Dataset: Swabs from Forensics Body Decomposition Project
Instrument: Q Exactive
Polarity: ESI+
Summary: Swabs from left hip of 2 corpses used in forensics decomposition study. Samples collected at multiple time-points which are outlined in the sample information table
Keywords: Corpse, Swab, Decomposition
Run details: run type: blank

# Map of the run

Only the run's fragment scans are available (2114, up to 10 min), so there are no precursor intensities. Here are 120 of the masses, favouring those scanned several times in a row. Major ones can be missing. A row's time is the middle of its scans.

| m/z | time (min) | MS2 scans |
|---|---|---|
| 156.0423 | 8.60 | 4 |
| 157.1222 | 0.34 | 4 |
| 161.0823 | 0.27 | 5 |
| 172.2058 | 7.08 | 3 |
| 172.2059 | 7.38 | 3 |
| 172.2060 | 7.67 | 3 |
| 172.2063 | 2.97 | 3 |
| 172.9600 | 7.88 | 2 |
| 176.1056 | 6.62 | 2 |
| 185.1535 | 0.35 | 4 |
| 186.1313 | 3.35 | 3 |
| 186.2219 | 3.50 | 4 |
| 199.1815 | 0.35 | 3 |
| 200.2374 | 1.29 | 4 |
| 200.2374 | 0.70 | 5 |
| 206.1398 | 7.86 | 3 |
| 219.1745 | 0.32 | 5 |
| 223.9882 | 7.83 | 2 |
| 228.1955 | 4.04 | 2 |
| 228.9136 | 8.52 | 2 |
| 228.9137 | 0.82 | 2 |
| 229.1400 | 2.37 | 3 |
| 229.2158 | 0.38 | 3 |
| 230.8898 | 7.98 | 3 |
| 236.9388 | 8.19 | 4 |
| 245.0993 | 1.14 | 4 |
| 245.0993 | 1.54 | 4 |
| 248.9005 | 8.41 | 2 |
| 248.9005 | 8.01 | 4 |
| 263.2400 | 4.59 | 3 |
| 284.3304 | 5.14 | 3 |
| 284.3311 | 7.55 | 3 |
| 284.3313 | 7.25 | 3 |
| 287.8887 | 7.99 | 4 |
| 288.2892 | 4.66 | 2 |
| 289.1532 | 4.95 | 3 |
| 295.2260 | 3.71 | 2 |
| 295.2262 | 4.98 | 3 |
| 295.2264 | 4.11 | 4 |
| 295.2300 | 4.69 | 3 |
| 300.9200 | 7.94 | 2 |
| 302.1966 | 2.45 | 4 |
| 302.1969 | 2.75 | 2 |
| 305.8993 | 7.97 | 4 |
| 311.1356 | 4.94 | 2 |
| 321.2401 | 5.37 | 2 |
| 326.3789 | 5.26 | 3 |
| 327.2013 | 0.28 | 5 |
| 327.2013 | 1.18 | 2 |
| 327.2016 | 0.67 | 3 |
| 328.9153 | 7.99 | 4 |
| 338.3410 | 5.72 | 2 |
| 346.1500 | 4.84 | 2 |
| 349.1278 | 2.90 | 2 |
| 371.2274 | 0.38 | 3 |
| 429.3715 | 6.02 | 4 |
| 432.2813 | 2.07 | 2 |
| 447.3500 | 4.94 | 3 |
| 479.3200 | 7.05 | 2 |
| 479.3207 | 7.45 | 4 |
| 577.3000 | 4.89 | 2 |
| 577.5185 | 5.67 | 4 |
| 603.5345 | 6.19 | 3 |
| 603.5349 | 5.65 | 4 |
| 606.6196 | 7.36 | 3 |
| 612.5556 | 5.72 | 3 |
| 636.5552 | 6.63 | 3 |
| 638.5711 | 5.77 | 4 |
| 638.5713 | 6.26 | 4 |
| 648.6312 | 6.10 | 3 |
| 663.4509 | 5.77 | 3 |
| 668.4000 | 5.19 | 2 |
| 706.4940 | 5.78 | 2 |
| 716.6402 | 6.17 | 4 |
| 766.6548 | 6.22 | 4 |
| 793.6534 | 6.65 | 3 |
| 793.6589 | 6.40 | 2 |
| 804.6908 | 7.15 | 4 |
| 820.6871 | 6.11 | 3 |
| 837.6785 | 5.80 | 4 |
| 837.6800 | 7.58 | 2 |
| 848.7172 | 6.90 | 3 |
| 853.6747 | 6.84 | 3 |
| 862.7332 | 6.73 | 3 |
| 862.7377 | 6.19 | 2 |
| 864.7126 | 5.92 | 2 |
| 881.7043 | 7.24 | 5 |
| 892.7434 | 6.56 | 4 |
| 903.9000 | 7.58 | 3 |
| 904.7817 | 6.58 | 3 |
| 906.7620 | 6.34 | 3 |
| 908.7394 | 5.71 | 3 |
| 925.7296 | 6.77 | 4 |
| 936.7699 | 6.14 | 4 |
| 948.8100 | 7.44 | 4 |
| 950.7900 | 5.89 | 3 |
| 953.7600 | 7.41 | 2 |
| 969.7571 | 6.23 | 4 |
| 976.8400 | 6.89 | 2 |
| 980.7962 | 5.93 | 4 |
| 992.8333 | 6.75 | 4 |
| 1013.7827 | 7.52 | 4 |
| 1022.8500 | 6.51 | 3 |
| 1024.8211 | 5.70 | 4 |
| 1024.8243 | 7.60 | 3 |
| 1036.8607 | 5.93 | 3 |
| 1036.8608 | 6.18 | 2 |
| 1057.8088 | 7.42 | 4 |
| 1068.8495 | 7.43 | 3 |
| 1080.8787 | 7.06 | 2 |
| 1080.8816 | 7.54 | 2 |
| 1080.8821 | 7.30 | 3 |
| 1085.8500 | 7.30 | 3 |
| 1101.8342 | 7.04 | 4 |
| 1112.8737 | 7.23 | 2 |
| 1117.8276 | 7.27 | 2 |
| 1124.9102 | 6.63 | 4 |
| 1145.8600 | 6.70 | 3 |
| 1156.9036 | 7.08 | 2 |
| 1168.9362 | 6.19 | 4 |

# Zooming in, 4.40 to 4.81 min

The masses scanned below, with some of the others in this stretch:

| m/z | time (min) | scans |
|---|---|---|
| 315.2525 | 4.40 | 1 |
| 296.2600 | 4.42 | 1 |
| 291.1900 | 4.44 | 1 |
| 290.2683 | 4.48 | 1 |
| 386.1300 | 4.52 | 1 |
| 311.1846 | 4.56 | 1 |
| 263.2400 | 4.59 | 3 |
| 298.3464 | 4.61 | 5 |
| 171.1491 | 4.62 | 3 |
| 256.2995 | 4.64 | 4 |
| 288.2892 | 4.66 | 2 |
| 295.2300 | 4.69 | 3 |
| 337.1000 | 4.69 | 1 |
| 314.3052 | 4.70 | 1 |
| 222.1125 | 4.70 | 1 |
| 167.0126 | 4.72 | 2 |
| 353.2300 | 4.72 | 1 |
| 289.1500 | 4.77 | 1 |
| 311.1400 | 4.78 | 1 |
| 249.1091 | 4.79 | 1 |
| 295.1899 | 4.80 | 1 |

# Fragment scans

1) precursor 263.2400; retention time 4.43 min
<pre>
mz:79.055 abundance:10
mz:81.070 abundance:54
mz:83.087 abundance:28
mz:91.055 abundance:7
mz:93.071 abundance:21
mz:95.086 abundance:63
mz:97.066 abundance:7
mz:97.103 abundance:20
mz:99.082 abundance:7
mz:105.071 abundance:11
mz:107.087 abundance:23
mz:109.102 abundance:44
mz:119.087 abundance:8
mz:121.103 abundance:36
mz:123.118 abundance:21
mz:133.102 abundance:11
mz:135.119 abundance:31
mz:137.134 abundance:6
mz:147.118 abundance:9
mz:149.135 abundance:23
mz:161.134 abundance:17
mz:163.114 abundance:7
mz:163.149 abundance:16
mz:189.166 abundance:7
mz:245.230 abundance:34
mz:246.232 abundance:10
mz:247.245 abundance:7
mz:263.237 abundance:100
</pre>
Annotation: Neutral losses: H2O to 245.230. By mass alone: 161.134 C12H17+, 147.118 C11H15+, 133.102 C10H13+, 123.118 C9H15+, 121.103 C9H13+, 119.087 C9H11+, 107.087 C8H11+, 105.071 C8H9+, 99.082 C6H11O+, 97.103 C7H13+, 97.066 C6H9O+, 93.071 C7H9+, 91.055 C7H7+, 83.087 C6H11+, 79.055 C6H7+.

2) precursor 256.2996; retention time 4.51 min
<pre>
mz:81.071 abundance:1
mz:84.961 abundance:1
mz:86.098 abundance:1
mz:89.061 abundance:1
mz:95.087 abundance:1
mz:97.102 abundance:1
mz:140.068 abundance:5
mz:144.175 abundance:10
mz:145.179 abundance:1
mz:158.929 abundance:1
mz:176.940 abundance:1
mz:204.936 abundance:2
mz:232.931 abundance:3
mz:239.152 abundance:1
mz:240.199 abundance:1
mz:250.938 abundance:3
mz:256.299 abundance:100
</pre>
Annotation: By mass alone: 144.175 C9H22N+, 86.098 C5H12N+.

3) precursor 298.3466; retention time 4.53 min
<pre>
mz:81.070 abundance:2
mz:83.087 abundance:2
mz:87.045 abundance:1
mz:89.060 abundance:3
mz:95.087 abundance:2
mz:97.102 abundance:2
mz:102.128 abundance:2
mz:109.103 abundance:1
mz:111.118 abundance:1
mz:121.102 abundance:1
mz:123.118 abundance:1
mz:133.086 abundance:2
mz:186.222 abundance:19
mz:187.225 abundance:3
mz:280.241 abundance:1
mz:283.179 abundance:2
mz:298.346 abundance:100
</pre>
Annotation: Tentative composition C20H44N+. Class: Organonitrogen compounds.
Peak assignments: 83.087 = C6H11+; 97.102 = C7H13+; 102.128 = C6H16N+; 111.118 = C8H15+; 186.222 = C12H28N+; 298.346 = precursor

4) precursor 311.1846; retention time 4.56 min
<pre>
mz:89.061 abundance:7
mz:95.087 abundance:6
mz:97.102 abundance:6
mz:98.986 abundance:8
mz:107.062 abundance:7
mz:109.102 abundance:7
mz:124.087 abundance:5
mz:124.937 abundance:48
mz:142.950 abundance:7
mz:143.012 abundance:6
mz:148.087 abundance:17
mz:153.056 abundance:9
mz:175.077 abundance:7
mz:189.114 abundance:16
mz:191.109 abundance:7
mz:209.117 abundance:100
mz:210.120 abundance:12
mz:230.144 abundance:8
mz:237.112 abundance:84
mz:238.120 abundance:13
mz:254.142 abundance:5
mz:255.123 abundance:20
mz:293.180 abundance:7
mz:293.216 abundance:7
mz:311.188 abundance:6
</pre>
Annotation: Tentative composition C17H27O5+.
Peak assignments: 95.087 = C7H11+; 97.102 = C7H13+; 109.102 = C8H13+; 153.056 = C8H9O3+; 189.114 = C9H17O4+; 209.117 = C12H17O3+; 237.112 = C13H17O4+ loss of C4H10O; 255.123 = C13H19O5+ loss of C4H8; 311.188 = precursor

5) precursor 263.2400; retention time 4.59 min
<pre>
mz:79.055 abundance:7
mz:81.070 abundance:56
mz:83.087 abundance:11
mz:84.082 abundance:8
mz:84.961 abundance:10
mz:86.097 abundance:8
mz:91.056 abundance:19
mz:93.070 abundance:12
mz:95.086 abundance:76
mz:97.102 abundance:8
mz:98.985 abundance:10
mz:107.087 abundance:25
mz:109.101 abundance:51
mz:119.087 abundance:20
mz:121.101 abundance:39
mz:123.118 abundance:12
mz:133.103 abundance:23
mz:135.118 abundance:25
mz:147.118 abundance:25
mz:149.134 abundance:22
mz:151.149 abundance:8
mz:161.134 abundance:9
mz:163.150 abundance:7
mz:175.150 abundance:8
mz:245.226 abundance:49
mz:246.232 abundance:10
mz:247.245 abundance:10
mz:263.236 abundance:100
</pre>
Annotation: By mass alone: 163.150 C12H19+, 161.134 C12H17+, 151.149 C11H19+, 149.134 C11H17+, 147.118 C11H15+, 135.118 C10H15+, 133.103 C10H13+, 123.118 C9H15+, 119.087 C9H11+, 107.087 C8H11+, 97.102 C7H13+, 91.056 C7H7+, 83.087 C6H11+, 79.055 C6H7+.

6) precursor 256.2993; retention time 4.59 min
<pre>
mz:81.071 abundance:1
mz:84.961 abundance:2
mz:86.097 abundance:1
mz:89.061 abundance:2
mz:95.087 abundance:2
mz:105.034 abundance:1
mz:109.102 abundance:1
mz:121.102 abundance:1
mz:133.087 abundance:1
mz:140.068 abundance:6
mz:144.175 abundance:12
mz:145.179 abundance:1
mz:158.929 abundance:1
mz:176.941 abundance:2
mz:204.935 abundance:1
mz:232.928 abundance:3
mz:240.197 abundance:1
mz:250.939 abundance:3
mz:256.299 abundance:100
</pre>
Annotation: Composition C17H38N+; not identified further. A better scan would help confirm this.

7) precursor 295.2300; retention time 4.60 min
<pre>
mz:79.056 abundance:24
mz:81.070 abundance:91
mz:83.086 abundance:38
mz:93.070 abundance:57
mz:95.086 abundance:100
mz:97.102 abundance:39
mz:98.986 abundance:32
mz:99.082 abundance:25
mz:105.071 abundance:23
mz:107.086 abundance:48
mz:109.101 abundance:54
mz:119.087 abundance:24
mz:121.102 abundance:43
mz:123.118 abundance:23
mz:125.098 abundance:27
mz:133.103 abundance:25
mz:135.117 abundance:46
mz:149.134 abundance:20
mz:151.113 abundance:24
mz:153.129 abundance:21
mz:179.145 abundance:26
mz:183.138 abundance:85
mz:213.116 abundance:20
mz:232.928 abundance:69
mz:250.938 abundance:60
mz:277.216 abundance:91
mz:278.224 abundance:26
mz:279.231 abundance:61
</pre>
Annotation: By mass alone: 153.129 C10H17O+, 151.113 C10H15O+, 149.134 C11H17+, 133.103 C10H13+, 125.098 C8H13O+, 123.118 C9H15+, 119.087 C9H11+, 105.071 C8H9+, 99.082 C6H11O+, 95.086 C7H11+, 93.070 C7H9+, 83.086 C6H11+, 81.070 C6H9+, 79.056 C6H7+.

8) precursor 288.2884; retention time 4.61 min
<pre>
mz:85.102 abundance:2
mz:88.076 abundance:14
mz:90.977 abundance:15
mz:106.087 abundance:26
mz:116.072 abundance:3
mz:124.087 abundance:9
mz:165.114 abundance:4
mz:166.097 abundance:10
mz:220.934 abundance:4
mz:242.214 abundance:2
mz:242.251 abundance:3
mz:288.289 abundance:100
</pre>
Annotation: Composition C17H38NO2+; not identified further.

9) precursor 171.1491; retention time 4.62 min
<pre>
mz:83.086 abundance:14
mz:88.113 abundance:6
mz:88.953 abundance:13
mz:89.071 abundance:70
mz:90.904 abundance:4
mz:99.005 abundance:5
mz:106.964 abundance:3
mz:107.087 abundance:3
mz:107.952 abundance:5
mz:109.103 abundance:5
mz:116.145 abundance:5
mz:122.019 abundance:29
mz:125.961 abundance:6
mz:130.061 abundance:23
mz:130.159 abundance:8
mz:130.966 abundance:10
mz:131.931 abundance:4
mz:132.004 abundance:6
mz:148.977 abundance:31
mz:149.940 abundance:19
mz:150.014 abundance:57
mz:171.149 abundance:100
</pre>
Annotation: Tentative composition C9H19N2O+. This spectrum alone may not be enough to confirm it.

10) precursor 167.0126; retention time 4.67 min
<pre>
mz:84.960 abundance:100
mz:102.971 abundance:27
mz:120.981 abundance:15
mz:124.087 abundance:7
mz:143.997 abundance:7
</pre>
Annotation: Reads as inorganic or metal-containing ion.

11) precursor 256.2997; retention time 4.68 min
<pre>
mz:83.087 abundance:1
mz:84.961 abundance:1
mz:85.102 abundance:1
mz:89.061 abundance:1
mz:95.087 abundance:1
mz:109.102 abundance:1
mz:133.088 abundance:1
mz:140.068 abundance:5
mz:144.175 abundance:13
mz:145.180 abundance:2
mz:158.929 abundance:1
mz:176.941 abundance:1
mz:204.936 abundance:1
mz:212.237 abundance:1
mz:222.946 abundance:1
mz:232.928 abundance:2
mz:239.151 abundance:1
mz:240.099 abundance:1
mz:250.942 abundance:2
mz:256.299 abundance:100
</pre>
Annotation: Composition C17H38N+; not identified further. Class: Organonitrogen compounds. A better scan would help confirm this.
Peak assignments: 83.087 = C6H11+; 85.102 = C6H13+; 144.175 = C9H22N+; 212.237 = C14H30N+ loss of C3H8; 256.299 = precursor

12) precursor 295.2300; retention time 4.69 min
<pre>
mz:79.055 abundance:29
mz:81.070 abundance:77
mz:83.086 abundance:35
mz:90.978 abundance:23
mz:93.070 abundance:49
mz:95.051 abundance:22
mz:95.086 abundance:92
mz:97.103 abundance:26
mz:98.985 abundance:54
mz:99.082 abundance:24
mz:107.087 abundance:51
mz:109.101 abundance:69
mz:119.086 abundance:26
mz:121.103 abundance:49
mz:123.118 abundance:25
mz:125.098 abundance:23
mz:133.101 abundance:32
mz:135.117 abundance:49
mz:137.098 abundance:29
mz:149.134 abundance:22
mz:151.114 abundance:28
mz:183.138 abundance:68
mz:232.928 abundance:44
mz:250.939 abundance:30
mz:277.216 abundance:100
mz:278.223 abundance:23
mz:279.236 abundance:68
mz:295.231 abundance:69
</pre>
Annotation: By mass alone: 125.098 C8H13O+, 123.118 C9H15+, 121.103 C9H13+, 107.087 C8H11+, 99.082 C6H11O+, 97.103 C7H13+, 95.086 C7H11+, 95.051 C6H7O+, 93.070 C7H9+, 83.086 C6H11+, 81.070 C6H9+, 79.055 C6H7+.

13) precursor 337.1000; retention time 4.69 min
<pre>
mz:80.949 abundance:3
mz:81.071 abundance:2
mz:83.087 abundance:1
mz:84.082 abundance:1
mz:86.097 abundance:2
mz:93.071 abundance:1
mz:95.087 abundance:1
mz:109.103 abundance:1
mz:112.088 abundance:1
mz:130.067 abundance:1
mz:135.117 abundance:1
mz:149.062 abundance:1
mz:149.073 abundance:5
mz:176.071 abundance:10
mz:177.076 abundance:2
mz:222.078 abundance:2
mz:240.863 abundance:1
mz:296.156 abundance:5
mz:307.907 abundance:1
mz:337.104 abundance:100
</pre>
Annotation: By mass alone: 135.117 C10H15+, 130.067 C9H8N+, 95.087 C7H11+, 93.071 C7H9+, 86.097 C5H12N+, 84.082 C5H10N+, 83.087 C6H11+, 81.071 C6H9+.

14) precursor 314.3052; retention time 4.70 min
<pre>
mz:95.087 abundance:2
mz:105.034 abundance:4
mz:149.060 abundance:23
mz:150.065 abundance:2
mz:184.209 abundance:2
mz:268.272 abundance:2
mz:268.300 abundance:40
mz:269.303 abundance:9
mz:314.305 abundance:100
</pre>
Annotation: Tentative composition C19H40NO2+.
Possible structures for C19H39NO2 [M+H]+ (probability): CCCCCCCCCCCCCNC(CC(C)C)C(=O)O 0.24; CCCCCCCCCCCCCNC(C(=O)O)C(C)CC 0.15; 2-(heptadecylamino)acetic acid, CCCCCCCCCCCCCCCCCNCC(=O)O 0.11; 3-methyl-2-(tetradecylamino)butanoic acid, CCCCCCCCCCCCCCNC(C(=O)O)C(C)C 0.05; something else 0.45
Peak assignments: 95.087 = C7H11+; 268.300 = C18H38N+ loss of CH2O2; 314.305 = precursor

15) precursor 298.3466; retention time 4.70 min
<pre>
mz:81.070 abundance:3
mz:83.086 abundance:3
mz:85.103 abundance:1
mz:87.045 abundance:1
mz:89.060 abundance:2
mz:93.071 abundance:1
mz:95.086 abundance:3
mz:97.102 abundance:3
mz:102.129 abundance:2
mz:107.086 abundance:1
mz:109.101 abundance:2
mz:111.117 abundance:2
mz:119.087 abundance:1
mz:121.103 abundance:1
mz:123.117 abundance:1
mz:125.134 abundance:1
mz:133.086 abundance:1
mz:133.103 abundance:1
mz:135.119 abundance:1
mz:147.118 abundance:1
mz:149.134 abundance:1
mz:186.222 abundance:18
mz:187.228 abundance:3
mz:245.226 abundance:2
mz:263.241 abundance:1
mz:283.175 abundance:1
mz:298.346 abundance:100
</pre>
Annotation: Composition C20H44N+; not identified further. Class: Organonitrogen compounds. A better scan would help confirm this.
Peak assignments: 83.086 = C6H11+; 85.103 = C6H13+; 97.102 = C7H13+; 102.129 = C6H16N+; 111.117 = C8H15+; 125.134 = C9H17+; 186.222 = C12H28N+; 298.346 = precursor

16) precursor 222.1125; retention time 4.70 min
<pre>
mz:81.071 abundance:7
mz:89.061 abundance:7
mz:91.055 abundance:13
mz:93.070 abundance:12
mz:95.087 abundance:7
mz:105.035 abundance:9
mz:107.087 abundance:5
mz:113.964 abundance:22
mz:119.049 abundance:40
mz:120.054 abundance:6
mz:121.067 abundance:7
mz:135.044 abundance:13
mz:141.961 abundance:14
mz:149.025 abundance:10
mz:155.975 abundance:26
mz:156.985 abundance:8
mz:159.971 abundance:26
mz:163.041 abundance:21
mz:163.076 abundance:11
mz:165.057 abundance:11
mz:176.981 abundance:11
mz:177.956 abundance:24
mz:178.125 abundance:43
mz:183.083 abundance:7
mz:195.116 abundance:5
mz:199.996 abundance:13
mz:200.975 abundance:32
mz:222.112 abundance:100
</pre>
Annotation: Composition C12H16NO3+; not identified further.

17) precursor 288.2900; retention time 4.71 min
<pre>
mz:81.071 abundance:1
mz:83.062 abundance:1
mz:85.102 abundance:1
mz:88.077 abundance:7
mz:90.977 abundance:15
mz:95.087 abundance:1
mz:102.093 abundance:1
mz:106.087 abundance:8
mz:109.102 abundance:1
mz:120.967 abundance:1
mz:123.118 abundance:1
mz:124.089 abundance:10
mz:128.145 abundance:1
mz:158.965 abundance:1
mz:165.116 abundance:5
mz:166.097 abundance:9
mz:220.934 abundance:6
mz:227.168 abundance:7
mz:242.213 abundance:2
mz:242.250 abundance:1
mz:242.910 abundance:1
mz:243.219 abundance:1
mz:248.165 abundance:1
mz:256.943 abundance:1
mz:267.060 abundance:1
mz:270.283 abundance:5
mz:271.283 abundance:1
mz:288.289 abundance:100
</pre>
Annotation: Composition C17H38NO2+; not identified further.

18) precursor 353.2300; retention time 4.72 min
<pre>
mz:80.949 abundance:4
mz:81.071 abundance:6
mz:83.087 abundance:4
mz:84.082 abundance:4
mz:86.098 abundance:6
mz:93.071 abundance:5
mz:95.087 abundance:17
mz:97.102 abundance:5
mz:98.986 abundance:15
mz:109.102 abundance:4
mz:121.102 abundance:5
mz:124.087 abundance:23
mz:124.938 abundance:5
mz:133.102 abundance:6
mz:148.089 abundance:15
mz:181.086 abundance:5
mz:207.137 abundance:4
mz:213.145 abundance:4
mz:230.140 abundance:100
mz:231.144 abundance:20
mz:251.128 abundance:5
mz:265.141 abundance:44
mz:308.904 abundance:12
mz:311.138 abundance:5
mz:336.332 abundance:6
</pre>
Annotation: By mass alone: 133.102 C10H13+, 121.102 C9H13+, 97.102 C7H13+, 95.087 C7H11+, 93.071 C7H9+, 86.098 C5H12N+, 81.071 C6H9+.

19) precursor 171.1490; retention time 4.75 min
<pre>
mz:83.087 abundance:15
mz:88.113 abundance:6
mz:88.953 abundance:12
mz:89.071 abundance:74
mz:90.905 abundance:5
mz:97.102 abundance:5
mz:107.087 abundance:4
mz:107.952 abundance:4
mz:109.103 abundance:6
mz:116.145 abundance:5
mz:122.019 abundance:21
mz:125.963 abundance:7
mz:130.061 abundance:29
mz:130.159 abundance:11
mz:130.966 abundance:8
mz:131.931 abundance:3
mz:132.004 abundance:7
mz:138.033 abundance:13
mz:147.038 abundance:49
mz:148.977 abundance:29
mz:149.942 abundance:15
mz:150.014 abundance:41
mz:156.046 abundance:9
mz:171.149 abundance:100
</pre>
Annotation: Tentative composition C9H19N2O+. Some main peaks are unassigned, so the spectrum may be mixed.

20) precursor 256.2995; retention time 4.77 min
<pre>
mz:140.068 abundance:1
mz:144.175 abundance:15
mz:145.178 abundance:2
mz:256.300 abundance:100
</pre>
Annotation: Composition C17H38N+; not identified further.
Peak assignments: 144.175 = C9H22N+; 256.300 = precursor

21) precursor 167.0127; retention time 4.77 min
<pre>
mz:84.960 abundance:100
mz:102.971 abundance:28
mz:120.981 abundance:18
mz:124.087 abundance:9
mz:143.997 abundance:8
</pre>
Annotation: Reads as inorganic or metal-containing ion.

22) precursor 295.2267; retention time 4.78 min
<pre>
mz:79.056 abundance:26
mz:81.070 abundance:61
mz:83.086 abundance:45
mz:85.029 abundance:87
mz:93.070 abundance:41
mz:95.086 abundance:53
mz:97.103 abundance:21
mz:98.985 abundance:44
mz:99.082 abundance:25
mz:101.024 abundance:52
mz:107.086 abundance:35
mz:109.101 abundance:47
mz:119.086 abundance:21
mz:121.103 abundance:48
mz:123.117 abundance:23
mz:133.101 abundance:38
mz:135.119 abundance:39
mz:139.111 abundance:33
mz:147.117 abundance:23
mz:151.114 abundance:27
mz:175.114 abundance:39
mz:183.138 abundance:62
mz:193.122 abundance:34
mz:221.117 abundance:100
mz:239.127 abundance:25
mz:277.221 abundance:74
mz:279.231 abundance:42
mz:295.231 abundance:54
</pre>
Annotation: By mass alone: 147.117 C11H15+, 133.101 C10H13+, 123.117 C9H15+, 121.103 C9H13+, 119.086 C9H11+, 109.101 C8H13+, 107.086 C8H11+, 101.024 C4H5O3+, 99.082 C6H11O+, 97.103 C7H13+, 95.086 C7H11+, 93.070 C7H9+, 85.029 C4H5O2+, 83.086 C6H11+, 81.070 C6H9+, 79.056 C6H7+.

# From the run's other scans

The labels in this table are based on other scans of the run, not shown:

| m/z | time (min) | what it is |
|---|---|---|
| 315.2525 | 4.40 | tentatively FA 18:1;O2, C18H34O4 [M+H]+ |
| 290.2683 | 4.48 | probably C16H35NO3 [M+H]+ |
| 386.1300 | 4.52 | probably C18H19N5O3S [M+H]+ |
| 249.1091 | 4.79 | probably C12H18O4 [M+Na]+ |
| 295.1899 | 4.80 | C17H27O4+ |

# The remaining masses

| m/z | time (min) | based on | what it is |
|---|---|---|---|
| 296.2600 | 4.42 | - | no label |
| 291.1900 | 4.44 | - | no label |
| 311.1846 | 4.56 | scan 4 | tentatively C17H27O5+ |
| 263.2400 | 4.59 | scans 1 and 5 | no label |
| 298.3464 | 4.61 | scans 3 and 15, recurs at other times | tentatively C20H44N+ (perhaps background, or a peak's tail) |
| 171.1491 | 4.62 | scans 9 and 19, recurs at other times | tentatively C9H19N2O+ (perhaps background, or a peak's tail) |
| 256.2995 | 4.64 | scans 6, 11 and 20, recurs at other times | probably C17H38N+ (perhaps background, or a peak's tail) |
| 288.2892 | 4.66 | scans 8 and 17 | probably C17H38NO2+ |
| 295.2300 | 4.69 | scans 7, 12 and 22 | no label |
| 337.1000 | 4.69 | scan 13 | no label |
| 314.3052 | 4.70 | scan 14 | tentatively C19H40NO2+ |
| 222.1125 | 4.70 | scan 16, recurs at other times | probably C12H16NO3+ (perhaps background, or a peak's tail) |
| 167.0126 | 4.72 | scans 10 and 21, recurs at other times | probably an inorganic or metal-containing ion (perhaps background, or a peak's tail) |
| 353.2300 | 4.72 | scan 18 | no label |
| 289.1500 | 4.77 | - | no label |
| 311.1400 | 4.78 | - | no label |